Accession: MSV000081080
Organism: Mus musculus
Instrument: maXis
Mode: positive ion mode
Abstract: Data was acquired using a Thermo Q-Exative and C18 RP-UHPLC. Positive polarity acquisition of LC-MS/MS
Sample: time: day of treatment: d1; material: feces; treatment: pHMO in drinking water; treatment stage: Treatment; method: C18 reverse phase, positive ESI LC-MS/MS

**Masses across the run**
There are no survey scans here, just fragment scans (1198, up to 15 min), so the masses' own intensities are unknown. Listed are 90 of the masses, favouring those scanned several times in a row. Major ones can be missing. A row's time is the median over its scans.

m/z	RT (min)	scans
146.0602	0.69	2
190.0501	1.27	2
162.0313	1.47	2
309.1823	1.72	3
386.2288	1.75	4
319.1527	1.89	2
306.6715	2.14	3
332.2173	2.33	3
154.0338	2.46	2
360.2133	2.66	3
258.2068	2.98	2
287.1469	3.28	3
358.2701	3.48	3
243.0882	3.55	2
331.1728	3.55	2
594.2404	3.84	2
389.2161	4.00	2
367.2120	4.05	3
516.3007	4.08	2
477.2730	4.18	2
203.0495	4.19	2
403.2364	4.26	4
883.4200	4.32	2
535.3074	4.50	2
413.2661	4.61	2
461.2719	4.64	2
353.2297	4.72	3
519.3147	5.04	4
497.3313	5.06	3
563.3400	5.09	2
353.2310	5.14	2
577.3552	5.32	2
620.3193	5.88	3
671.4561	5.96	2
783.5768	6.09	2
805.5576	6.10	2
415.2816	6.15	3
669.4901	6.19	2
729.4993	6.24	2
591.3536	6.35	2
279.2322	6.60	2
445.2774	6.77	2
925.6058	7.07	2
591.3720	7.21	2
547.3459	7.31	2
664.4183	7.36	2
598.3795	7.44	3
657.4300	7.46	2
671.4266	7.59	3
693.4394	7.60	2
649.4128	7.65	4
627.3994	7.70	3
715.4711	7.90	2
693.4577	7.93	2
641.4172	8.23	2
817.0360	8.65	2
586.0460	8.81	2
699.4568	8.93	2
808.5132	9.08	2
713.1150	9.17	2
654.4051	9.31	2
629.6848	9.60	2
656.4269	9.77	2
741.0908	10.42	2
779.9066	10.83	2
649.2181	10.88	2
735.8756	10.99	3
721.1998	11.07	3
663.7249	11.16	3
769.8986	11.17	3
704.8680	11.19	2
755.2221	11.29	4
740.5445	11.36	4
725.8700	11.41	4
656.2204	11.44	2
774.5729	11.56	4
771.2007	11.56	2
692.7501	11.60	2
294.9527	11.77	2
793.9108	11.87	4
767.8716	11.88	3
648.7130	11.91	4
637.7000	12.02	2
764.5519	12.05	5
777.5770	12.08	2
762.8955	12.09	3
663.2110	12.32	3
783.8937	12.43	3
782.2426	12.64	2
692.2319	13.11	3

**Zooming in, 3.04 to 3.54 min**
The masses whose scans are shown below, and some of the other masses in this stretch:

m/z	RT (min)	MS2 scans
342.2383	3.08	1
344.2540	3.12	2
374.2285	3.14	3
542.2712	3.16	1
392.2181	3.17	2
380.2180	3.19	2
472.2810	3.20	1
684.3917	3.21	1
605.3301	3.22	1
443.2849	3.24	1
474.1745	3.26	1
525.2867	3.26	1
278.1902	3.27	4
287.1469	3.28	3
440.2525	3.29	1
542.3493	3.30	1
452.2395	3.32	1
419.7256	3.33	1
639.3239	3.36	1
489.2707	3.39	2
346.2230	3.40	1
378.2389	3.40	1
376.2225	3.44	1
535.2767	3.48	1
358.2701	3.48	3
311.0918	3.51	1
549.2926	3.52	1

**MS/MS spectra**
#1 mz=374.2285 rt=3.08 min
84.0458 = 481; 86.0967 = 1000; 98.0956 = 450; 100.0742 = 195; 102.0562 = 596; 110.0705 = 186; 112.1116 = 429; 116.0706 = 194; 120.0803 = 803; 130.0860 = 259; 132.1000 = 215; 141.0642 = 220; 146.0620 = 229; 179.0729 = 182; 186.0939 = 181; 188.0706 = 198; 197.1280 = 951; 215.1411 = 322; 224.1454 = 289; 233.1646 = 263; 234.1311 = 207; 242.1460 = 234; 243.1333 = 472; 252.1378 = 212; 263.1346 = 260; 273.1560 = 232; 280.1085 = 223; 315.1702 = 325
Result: Ion formula probably C17H32N3O6+. Estimated probability 0.54.
Candidates for C17H31N3O6 [M+H]+, with the chance of each:
Glu-Ile-Leu, CCC(C)C(NC(=O)C(N)CCC(=O)O)C(=O)NC(CC(C)C)C(=O)O 0.12
Leu-Glu-Leu, CC(C)CC(N)C(=O)NC(CCC(=O)O)C(=O)NC(CC(C)C)C(=O)O 0.07
Glu-Leu-Ile, CCC(C)C(NC(=O)C(CC(C)C)NC(=O)C(N)CCC(=O)O)C(=O)O 0.06
none of these 0.75
Annotated peaks:
m/z 86.0967 C5H12N+
m/z 98.0956 C6H12N+
m/z 102.0562 C4H8NO2+
m/z 110.0705 C5H8N3+
m/z 112.1116 C7H14N+
m/z 116.0706 C5H10NO2+
m/z 120.0803 C8H10N+
m/z 130.0860 C6H12NO2+
m/z 188.0706 C11H10NO2+
m/z 197.1280 C10H17N2O2+
m/z 233.1646 C14H21N2O+
m/z 243.1333 C11H19N2O4+

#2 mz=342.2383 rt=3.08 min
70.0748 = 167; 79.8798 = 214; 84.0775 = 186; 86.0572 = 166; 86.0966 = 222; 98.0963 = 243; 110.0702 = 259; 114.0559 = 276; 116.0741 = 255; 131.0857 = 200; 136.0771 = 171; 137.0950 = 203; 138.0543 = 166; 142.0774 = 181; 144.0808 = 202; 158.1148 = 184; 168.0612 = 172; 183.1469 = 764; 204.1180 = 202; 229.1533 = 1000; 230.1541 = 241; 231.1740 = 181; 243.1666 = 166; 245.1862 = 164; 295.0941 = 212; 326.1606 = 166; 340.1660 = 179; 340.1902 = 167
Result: Ion formula probably C17H32N3O4+. This scan alone may not settle the call.

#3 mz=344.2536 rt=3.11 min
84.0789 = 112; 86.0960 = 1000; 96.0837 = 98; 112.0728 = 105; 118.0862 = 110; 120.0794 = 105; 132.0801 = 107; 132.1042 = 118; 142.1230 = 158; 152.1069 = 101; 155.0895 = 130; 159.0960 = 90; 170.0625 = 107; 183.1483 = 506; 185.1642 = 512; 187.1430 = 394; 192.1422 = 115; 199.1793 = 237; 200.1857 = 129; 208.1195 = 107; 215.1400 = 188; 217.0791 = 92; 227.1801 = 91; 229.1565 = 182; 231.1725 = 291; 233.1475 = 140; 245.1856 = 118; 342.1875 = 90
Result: Ion formula probably C17H34N3O4+. Estimated probability 0.80.
Candidates for C17H33N3O4 [M+H]+, with the chance of each:
Ile-Ile-Val, CCC(C)C(N)C(=O)NC(C(=O)NC(C(=O)O)C(C)C)C(C)CC 0.15
Leu-Val-Leu, CC(C)CC(N)C(=O)NC(C(=O)NC(CC(C)C)C(=O)O)C(C)C 0.07
Leu-Val-Ile, CCC(C)C(NC(=O)C(NC(=O)C(N)CC(C)C)C(C)C)C(=O)O 0.07
Leu-Leu-Val, CC(C)CC(N)C(=O)NC(CC(C)C)C(=O)NC(C(=O)O)C(C)C 0.07
Leu-Ile-Val, CCC(C)C(NC(=O)C(N)CC(C)C)C(=O)NC(C(=O)O)C(C)C 0.07
none of these 0.57
Annotated peaks:
m/z 86.0960 C5H12N+
m/z 118.0862 C5H12NO2+
m/z 132.0801 C9H10N+
m/z 142.1230 C8H16NO+
m/z 152.1069 C9H14NO+
m/z 183.1483 C10H19N2O+
m/z 185.1642 C10H21N2O+
m/z 187.1430 C9H19N2O2+
m/z 199.1793 C11H23N2O+
m/z 215.1400 C10H19N2O3+
m/z 229.1565 C11H21N2O3+
m/z 245.1856 C12H25N2O3+ loss of C5H9NO

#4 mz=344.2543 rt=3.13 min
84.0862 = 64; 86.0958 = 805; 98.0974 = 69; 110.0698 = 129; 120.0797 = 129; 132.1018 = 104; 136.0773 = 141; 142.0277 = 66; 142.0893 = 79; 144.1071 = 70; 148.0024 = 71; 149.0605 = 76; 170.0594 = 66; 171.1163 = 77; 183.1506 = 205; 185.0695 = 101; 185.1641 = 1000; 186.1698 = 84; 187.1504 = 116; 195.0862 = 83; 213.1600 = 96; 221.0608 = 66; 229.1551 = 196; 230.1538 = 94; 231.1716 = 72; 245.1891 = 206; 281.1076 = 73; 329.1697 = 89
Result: Likely formula C17H33N3O4 ([M+H]+, ion C17H34N3O4+). Estimated probability 0.98. Likely class: Polypeptides.
Candidates for C17H33N3O4 [M+H]+, with the chance of each:
Val-Ile-Ile, CCC(C)C(NC(=O)C(NC(=O)C(N)C(C)C)C(C)CC)C(=O)O 0.08
Val-Ile-Leu, CCC(C)C(NC(=O)C(N)C(C)C)C(=O)NC(CC(C)C)C(=O)O 0.05
none of these 0.87
Annotated peaks:
m/z 86.0958 C5H12N+
m/z 98.0974 C6H12N+
m/z 120.0797 C8H10N+
m/z 132.1018 C6H14NO2+
m/z 149.0605 C9H9O2+
m/z 170.0594 C11H8NO+
m/z 171.1163 C13H15+
m/z 183.1506 C10H19N2O+
m/z 185.1641 C10H21N2O+
m/z 213.1600 C11H21N2O2+
m/z 229.1551 C11H21N2O3+
m/z 230.1538 C15H20NO+
m/z 231.1716 C11H23N2O3+

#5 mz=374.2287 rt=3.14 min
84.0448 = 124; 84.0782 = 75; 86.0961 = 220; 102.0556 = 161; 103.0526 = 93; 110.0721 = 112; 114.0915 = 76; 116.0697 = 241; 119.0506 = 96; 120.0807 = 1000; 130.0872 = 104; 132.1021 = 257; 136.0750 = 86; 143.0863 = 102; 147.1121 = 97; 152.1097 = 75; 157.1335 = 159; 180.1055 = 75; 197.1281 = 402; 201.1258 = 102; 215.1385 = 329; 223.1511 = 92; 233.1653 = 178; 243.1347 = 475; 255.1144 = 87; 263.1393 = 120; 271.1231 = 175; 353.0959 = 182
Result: Ion formula probably C17H32N3O6+. Estimated probability 0.52.
Candidates for C17H31N3O6 [M+H]+, with the chance of each:
Glu-Ile-Leu, CCC(C)C(NC(=O)C(N)CCC(=O)O)C(=O)NC(CC(C)C)C(=O)O 0.08
Glu-Leu-Ile, CCC(C)C(NC(=O)C(CC(C)C)NC(=O)C(N)CCC(=O)O)C(=O)O 0.07
CC(C)CC(NC(=O)C(CC(C)C)NC(=O)CCC(N)C(=O)O)C(=O)O 0.07
Glu-Leu-Leu, CC(C)CC(NC(=O)C(CC(C)C)NC(=O)C(N)CCC(=O)O)C(=O)O 0.05
none of these 0.73
Annotated peaks:
m/z 84.0448 C4H6NO+
m/z 86.0961 C5H12N+
m/z 102.0556 C4H8NO2+
m/z 110.0721 C5H8N3+
m/z 114.0915 C6H12NO+
m/z 116.0697 C5H10NO2+
m/z 120.0807 C8H10N+
m/z 130.0872 C6H12NO2+
m/z 132.1021 C6H14NO2+
m/z 136.0750 C8H10NO+
m/z 143.0863 C11H11+
m/z 147.1121 C6H15N2O2+
m/z 157.1335 C8H17N2O+
m/z 197.1281 C10H17N2O2+
m/z 215.1385 C10H19N2O3+
m/z 233.1653 C14H21N2O+
m/z 243.1347 C11H19N2O4+
m/z 263.1393 C14H19N2O3+

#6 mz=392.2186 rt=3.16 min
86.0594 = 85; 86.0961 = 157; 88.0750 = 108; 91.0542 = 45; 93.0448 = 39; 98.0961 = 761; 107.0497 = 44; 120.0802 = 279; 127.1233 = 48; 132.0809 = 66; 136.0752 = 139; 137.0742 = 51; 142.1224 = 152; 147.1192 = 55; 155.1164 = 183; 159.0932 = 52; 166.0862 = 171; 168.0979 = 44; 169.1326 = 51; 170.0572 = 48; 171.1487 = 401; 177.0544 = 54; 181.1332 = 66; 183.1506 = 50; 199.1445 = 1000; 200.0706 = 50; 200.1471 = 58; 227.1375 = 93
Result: Ion formula probably C20H30N3O5+. Estimated probability 0.62.
Annotated peaks:
m/z 86.0594 C4H8NO+
m/z 86.0961 C5H12N+
m/z 88.0750 C4H10NO+
m/z 91.0542 C7H7+
m/z 98.0961 C6H12N+
m/z 107.0497 C7H7O+
m/z 120.0802 C8H10N+
m/z 127.1233 C7H15N2+
m/z 132.0809 C9H10N+
m/z 136.0752 C8H10NO+
m/z 142.1224 C8H16NO+
m/z 166.0862 C9H12NO2+
m/z 168.0979 C4H14N3O4+
m/z 169.1326 C9H17N2O+
m/z 171.1487 C9H19N2O+
m/z 177.0544 C10H9O3+
m/z 181.1332 C10H17N2O+
m/z 183.1506 C10H19N2O+
m/z 199.1445 C10H19N2O2+
m/z 200.0706 C12H10NO2+
m/z 227.1375 C11H19N2O3+

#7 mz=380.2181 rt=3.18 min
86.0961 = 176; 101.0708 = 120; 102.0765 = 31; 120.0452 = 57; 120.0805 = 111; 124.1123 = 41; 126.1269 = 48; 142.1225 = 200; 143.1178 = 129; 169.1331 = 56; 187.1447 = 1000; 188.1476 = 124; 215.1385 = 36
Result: [M+H]+ of C19H29N3O5; a weak lead is Thr-Ile-Phe, CCC(C)C(NC(=O)C(N)C(C)O)C(=O)NC(Cc1ccccc1)C(=O)O or something close to it. Estimated probability 0.52.
Candidates for C19H29N3O5 [M+H]+, with the chance of each:
Thr-Ile-Phe, CCC(C)C(NC(=O)C(N)C(C)O)C(=O)NC(Cc1ccccc1)C(=O)O 0.44
Thr-Leu-Phe, CC(C)CC(NC(=O)C(N)C(C)O)C(=O)NC(Cc1ccccc1)C(=O)O 0.07
none of these 0.49
Annotated peaks:
m/z 86.0961 C5H12N+
m/z 101.0708 C4H9N2O+
m/z 120.0452 C7H6NO+
m/z 120.0805 C8H10N+
m/z 124.1123 C8H14N+
m/z 126.1269 C8H16N+
m/z 142.1225 C8H16NO+
m/z 143.1178 C7H15N2O+
m/z 169.1331 C9H17N2O+
m/z 187.1447 C9H19N2O2+

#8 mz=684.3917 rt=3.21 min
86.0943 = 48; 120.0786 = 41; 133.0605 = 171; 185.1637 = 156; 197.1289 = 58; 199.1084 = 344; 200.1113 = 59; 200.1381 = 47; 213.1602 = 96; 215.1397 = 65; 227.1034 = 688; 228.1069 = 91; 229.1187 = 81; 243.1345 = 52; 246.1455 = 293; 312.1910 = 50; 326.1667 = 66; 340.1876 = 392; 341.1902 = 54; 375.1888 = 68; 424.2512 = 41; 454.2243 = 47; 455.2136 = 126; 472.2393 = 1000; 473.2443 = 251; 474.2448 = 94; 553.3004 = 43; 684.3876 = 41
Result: Likely formula C31H53N7O10 ([M+H]+, ion C31H54N7O10+). Estimated probability 0.98.
Annotated peaks:
m/z 133.0605 C4H9N2O3+
m/z 197.1289 C10H17N2O2+
m/z 199.1084 C9H15N2O3+
m/z 213.1602 C11H21N2O2+
m/z 215.1397 C10H19N2O3+
m/z 454.2243 C15H32N7O9+
m/z 455.2136 C20H31N4O8+
m/z 684.3876 C31H54N7O10+ (precursor)

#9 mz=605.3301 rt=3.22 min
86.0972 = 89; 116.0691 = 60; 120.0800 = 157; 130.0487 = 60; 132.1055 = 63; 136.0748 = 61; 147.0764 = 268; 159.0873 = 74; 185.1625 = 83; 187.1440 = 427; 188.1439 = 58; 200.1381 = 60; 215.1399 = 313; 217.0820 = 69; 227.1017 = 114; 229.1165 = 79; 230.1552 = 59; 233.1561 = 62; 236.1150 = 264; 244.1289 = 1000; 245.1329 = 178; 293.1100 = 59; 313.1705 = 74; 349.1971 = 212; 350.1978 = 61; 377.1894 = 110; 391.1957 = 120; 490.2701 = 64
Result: Likely formula C29H44N6O8 ([M+H]+, ion C29H45N6O8+). Estimated probability 0.92.
Candidates for C29H44N6O8 [M+H]+, with the chance of each:
CCC(C)C(NC(=O)C(N)C(C)O)C(=O)NC(Cc1ccccc1)C(=O)N1CCCC1C(=O)NC(CCC(N)=O)C(=O)O (in silico) 0.11
none of these 0.89
Annotated peaks:
m/z 86.0972 C5H12N+
m/z 120.0800 C8H10N+
m/z 136.0748 C8H10NO+
m/z 147.0764 C5H11N2O3+
m/z 159.0873 C5H11N4O2+
m/z 187.1440 C9H19N2O2+
m/z 188.1439 C13H18N+
m/z 215.1399 C10H19N2O3+
m/z 227.1017 C10H15N2O4+
m/z 230.1552 C15H20NO+
m/z 236.1150 C10H14N5O2+
m/z 244.1289 C10H18N3O4+
m/z 293.1100 C9H17N4O7+
m/z 377.1894 C16H29N2O8+

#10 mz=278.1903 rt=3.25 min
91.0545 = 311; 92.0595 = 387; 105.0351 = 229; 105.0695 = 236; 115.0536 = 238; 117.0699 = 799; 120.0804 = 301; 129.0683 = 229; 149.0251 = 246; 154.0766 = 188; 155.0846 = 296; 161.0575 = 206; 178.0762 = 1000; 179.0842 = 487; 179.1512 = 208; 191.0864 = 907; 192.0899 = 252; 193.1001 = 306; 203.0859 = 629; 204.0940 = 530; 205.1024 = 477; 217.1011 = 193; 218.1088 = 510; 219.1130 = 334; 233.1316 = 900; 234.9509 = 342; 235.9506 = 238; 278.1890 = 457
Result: The ion is C20H24N+. Estimated probability 1.00. Likely class: Dibenzocycloheptenes.
Annotated peaks:
m/z 91.0545 C7H7+
m/z 105.0695 C8H9+
m/z 115.0536 C9H7+
m/z 117.0699 C9H9+
m/z 120.0804 C8H10N+
m/z 155.0846 C12H11+
m/z 179.0842 C14H11+ loss of C6H13N
m/z 191.0864 C15H11+ loss of C5H13N
m/z 193.1001 C15H13+ loss of C5H11N
m/z 205.1024 C16H13+ loss of C4H11N
m/z 233.1316 C18H17+ loss of C2H7N
m/z 278.1890 C20H24N+ (precursor)

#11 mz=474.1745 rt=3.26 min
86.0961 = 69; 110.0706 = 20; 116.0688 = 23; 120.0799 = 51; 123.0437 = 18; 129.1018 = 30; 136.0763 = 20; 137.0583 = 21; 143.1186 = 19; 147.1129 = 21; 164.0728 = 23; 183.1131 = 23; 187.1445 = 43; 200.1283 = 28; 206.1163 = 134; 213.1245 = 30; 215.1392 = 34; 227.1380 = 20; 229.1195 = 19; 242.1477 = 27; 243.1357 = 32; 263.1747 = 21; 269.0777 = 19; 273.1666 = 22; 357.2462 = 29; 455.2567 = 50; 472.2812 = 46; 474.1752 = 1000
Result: By mass alone: 143.1186 C7H15N2O+, 86.0961 C5H12N+.

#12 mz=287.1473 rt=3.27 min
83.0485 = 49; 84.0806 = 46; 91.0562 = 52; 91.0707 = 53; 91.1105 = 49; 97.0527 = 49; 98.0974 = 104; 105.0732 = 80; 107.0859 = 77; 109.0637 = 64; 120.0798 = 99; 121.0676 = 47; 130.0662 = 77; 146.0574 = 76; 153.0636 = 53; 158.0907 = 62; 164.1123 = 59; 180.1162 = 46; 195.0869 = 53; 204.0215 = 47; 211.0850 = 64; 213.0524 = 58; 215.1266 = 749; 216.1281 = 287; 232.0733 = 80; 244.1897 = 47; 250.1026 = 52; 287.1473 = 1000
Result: By mass alone: 130.0662 C9H8N+, 107.0859 C8H11+, 98.0974 C6H12N+, 84.0806 C5H10N+.

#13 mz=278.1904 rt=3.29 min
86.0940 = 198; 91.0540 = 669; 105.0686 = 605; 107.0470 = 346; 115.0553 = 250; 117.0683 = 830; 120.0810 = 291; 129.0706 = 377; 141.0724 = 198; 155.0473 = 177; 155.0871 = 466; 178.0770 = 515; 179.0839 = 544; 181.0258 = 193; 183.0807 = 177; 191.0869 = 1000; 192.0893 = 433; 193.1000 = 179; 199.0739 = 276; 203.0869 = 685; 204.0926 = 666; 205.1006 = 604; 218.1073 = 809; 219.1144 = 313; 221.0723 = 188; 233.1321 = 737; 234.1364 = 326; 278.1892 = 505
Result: The ion is C20H24N+.

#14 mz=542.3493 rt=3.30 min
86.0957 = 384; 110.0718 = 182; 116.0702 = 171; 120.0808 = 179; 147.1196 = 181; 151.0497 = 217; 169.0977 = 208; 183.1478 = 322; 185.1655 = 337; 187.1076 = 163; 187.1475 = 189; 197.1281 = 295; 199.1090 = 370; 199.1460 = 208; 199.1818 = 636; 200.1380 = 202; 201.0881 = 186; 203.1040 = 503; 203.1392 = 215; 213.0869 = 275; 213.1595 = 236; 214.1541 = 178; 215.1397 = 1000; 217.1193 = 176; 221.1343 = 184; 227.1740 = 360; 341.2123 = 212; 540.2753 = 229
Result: By mass alone: 120.0808 C8H10N+, 116.0702 C5H10NO2+, 86.0957 C5H12N+.

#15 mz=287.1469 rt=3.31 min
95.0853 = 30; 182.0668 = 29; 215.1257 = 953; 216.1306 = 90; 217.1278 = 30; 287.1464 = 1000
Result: Likely formula C12H24O6 ([M+Na]+, ion C12H24NaO6+). Estimated probability 0.91. Likely class: Carboxylic acids and derivatives. This scan alone may not settle the call.
Candidates for C12H24O6 [M+Na]+, with the chance of each:
3-[2-[2-(2-propoxyethoxy)ethoxy]ethoxy]propanoic acid, CCCOCCOCCOCCOCCC(=O)O 0.25
CC(O)COC(C)COC(C)COC(C)C(=O)O (in silico) 0.04
CC(C)OCCOCCOCCOCCC(=O)O 0.03
none of these 0.68
Annotated peaks:
m/z 215.1257 C9H20NaO4+ loss of C3H4O2
m/z 287.1464 C12H24NaO6+ (precursor)

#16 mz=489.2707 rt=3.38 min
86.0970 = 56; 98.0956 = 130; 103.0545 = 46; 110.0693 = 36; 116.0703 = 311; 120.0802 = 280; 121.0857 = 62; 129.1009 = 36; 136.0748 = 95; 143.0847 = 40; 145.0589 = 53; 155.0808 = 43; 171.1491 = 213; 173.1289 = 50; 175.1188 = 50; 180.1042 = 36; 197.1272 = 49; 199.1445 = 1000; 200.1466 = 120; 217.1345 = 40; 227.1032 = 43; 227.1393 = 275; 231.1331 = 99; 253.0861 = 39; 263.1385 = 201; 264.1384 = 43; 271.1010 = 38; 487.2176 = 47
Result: Ion formula probably C25H37N4O6+. Estimated probability 0.64.
Annotated peaks:
m/z 86.0970 C5H12N+
m/z 98.0956 C6H12N+
m/z 103.0545 C8H7+
m/z 116.0703 C5H10NO2+
m/z 120.0802 C8H10N+
m/z 136.0748 C8H10NO+
m/z 155.0808 C7H11N2O2+
m/z 171.1491 C9H19N2O+
m/z 173.1289 C8H17N2O2+
m/z 175.1188 C6H15N4O2+
m/z 197.1272 C10H17N2O2+
m/z 199.1445 C10H19N2O2+
m/z 227.1032 C10H15N2O4+
m/z 227.1393 C11H19N2O3+
m/z 231.1331 C10H19N2O4+
m/z 263.1385 C14H19N2O3+
m/z 264.1384 C18H18NO+

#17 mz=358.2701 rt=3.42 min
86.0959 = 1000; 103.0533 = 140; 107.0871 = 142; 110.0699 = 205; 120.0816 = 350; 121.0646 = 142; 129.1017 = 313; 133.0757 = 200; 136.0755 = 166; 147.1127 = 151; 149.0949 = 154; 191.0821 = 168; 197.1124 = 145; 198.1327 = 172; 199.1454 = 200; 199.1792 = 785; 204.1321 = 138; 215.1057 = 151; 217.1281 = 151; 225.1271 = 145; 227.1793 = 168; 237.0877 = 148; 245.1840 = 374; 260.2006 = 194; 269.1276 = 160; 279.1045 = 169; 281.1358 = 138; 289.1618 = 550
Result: Ion formula probably C18H36N3O4+. This scan alone may not settle the call. Estimated probability 0.78.
Candidates for C18H35N3O4 [M+H]+, with the chance of each:
Leu-leu-leu, CC(C)CC(N)C(=O)NC(CC(C)C)C(=O)NC(CC(C)C)C(=O)O 0.15
Ile-Ile-Ile, CCC(C)C(N)C(=O)NC(C(=O)NC(C(=O)O)C(C)CC)C(C)CC 0.12
Leu-Ile-Ile, CCC(C)C(NC(=O)C(NC(=O)C(N)CC(C)C)C(C)CC)C(=O)O 0.04
Ile-Ile-Leu, CCC(C)C(N)C(=O)NC(C(=O)NC(CC(C)C)C(=O)O)C(C)CC 0.04
Leu-Leu-Ile, CCC(C)C(NC(=O)C(CC(C)C)NC(=O)C(N)CC(C)C)C(=O)O 0.03
none of these 0.62
Annotated peaks:
m/z 86.0959 C5H12N+
m/z 103.0533 C8H7+
m/z 120.0816 C8H10N+
m/z 121.0646 C8H9O+
m/z 129.1017 C6H13N2O+
m/z 133.0757 C8H9N2+
m/z 136.0755 C8H10NO+
m/z 147.1127 C6H15N2O2+
m/z 191.0821 C10H11N2O2+
m/z 199.1454 C10H19N2O2+
m/z 199.1792 C11H23N2O+
m/z 227.1793 C17H23+
m/z 245.1840 C12H25N2O3+
m/z 260.2006 C17H26NO+

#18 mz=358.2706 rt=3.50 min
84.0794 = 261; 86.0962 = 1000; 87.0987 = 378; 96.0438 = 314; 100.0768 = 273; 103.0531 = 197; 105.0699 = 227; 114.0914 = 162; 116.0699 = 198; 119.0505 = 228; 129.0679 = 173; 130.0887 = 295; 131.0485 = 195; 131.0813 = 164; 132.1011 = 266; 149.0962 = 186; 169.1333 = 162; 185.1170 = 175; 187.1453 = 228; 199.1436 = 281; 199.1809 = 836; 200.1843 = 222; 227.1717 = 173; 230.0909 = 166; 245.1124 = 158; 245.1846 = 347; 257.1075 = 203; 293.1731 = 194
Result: Ion formula probably C18H36N3O4+. Estimated probability 0.56.
Candidates for C18H35N3O4 [M+H]+, with the chance of each:
Ile-Ile-Ile, CCC(C)C(N)C(=O)NC(C(=O)NC(C(=O)O)C(C)CC)C(C)CC 0.15
Leu-leu-leu, CC(C)CC(N)C(=O)NC(CC(C)C)C(=O)NC(CC(C)C)C(=O)O 0.09
Ile-Ile-Leu, CCC(C)C(N)C(=O)NC(C(=O)NC(CC(C)C)C(=O)O)C(C)CC 0.07
Ile-Leu-Leu, CCC(C)C(N)C(=O)NC(CC(C)C)C(=O)NC(CC(C)C)C(=O)O 0.04
Ile-Leu-Ile, CCC(C)C(N)C(=O)NC(CC(C)C)C(=O)NC(C(=O)O)C(C)CC 0.04
none of these 0.61
Annotated peaks:
m/z 86.0962 C5H12N+
m/z 96.0438 C5H6NO+
m/z 100.0768 C5H10NO+
m/z 103.0531 C8H7+
m/z 105.0699 C8H9+
m/z 114.0914 C6H12NO+
m/z 116.0699 C5H10NO2+
m/z 131.0485 C9H7O+
m/z 131.0813 C5H11N2O2+
m/z 132.1011 C6H14NO2+
m/z 149.0962 C10H13O+
m/z 169.1333 C9H17N2O+
m/z 185.1170 C10H17O3+
m/z 187.1453 C9H19N2O2+
m/z 199.1436 C10H19N2O2+
m/z 199.1809 C11H23N2O+
m/z 245.1846 C12H25N2O3+

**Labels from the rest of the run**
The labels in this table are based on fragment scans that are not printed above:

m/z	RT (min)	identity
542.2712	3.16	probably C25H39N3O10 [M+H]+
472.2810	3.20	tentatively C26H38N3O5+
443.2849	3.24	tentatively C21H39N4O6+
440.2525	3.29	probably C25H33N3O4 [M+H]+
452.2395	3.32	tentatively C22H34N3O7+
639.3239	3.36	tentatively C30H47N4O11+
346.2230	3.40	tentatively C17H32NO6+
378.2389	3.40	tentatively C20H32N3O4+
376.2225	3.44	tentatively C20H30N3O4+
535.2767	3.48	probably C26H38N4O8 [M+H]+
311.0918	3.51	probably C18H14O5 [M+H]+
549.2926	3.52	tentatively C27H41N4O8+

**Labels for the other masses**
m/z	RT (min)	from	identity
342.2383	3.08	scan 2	tentatively C17H32N3O4+
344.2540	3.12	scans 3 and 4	probably C17H33N3O4 [M+H]+
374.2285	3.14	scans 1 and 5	tentatively C17H32N3O6+
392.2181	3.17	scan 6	tentatively C20H30N3O5+
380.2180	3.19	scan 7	tentatively Thr-Ile-Phe or an isomer, C19H29N3O5 [M+H]+
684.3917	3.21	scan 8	probably C31H53N7O10 [M+H]+
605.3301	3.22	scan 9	probably C29H44N6O8 [M+H]+
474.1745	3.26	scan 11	not assigned
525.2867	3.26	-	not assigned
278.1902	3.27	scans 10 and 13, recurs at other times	C20H24N+ (perhaps background, or a peak's tail)
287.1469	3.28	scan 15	probably C12H24O6 [M+Na]+
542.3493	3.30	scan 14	not assigned
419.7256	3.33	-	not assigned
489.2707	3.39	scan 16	tentatively C25H37N4O6+
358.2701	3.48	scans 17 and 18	tentatively C18H36N3O4+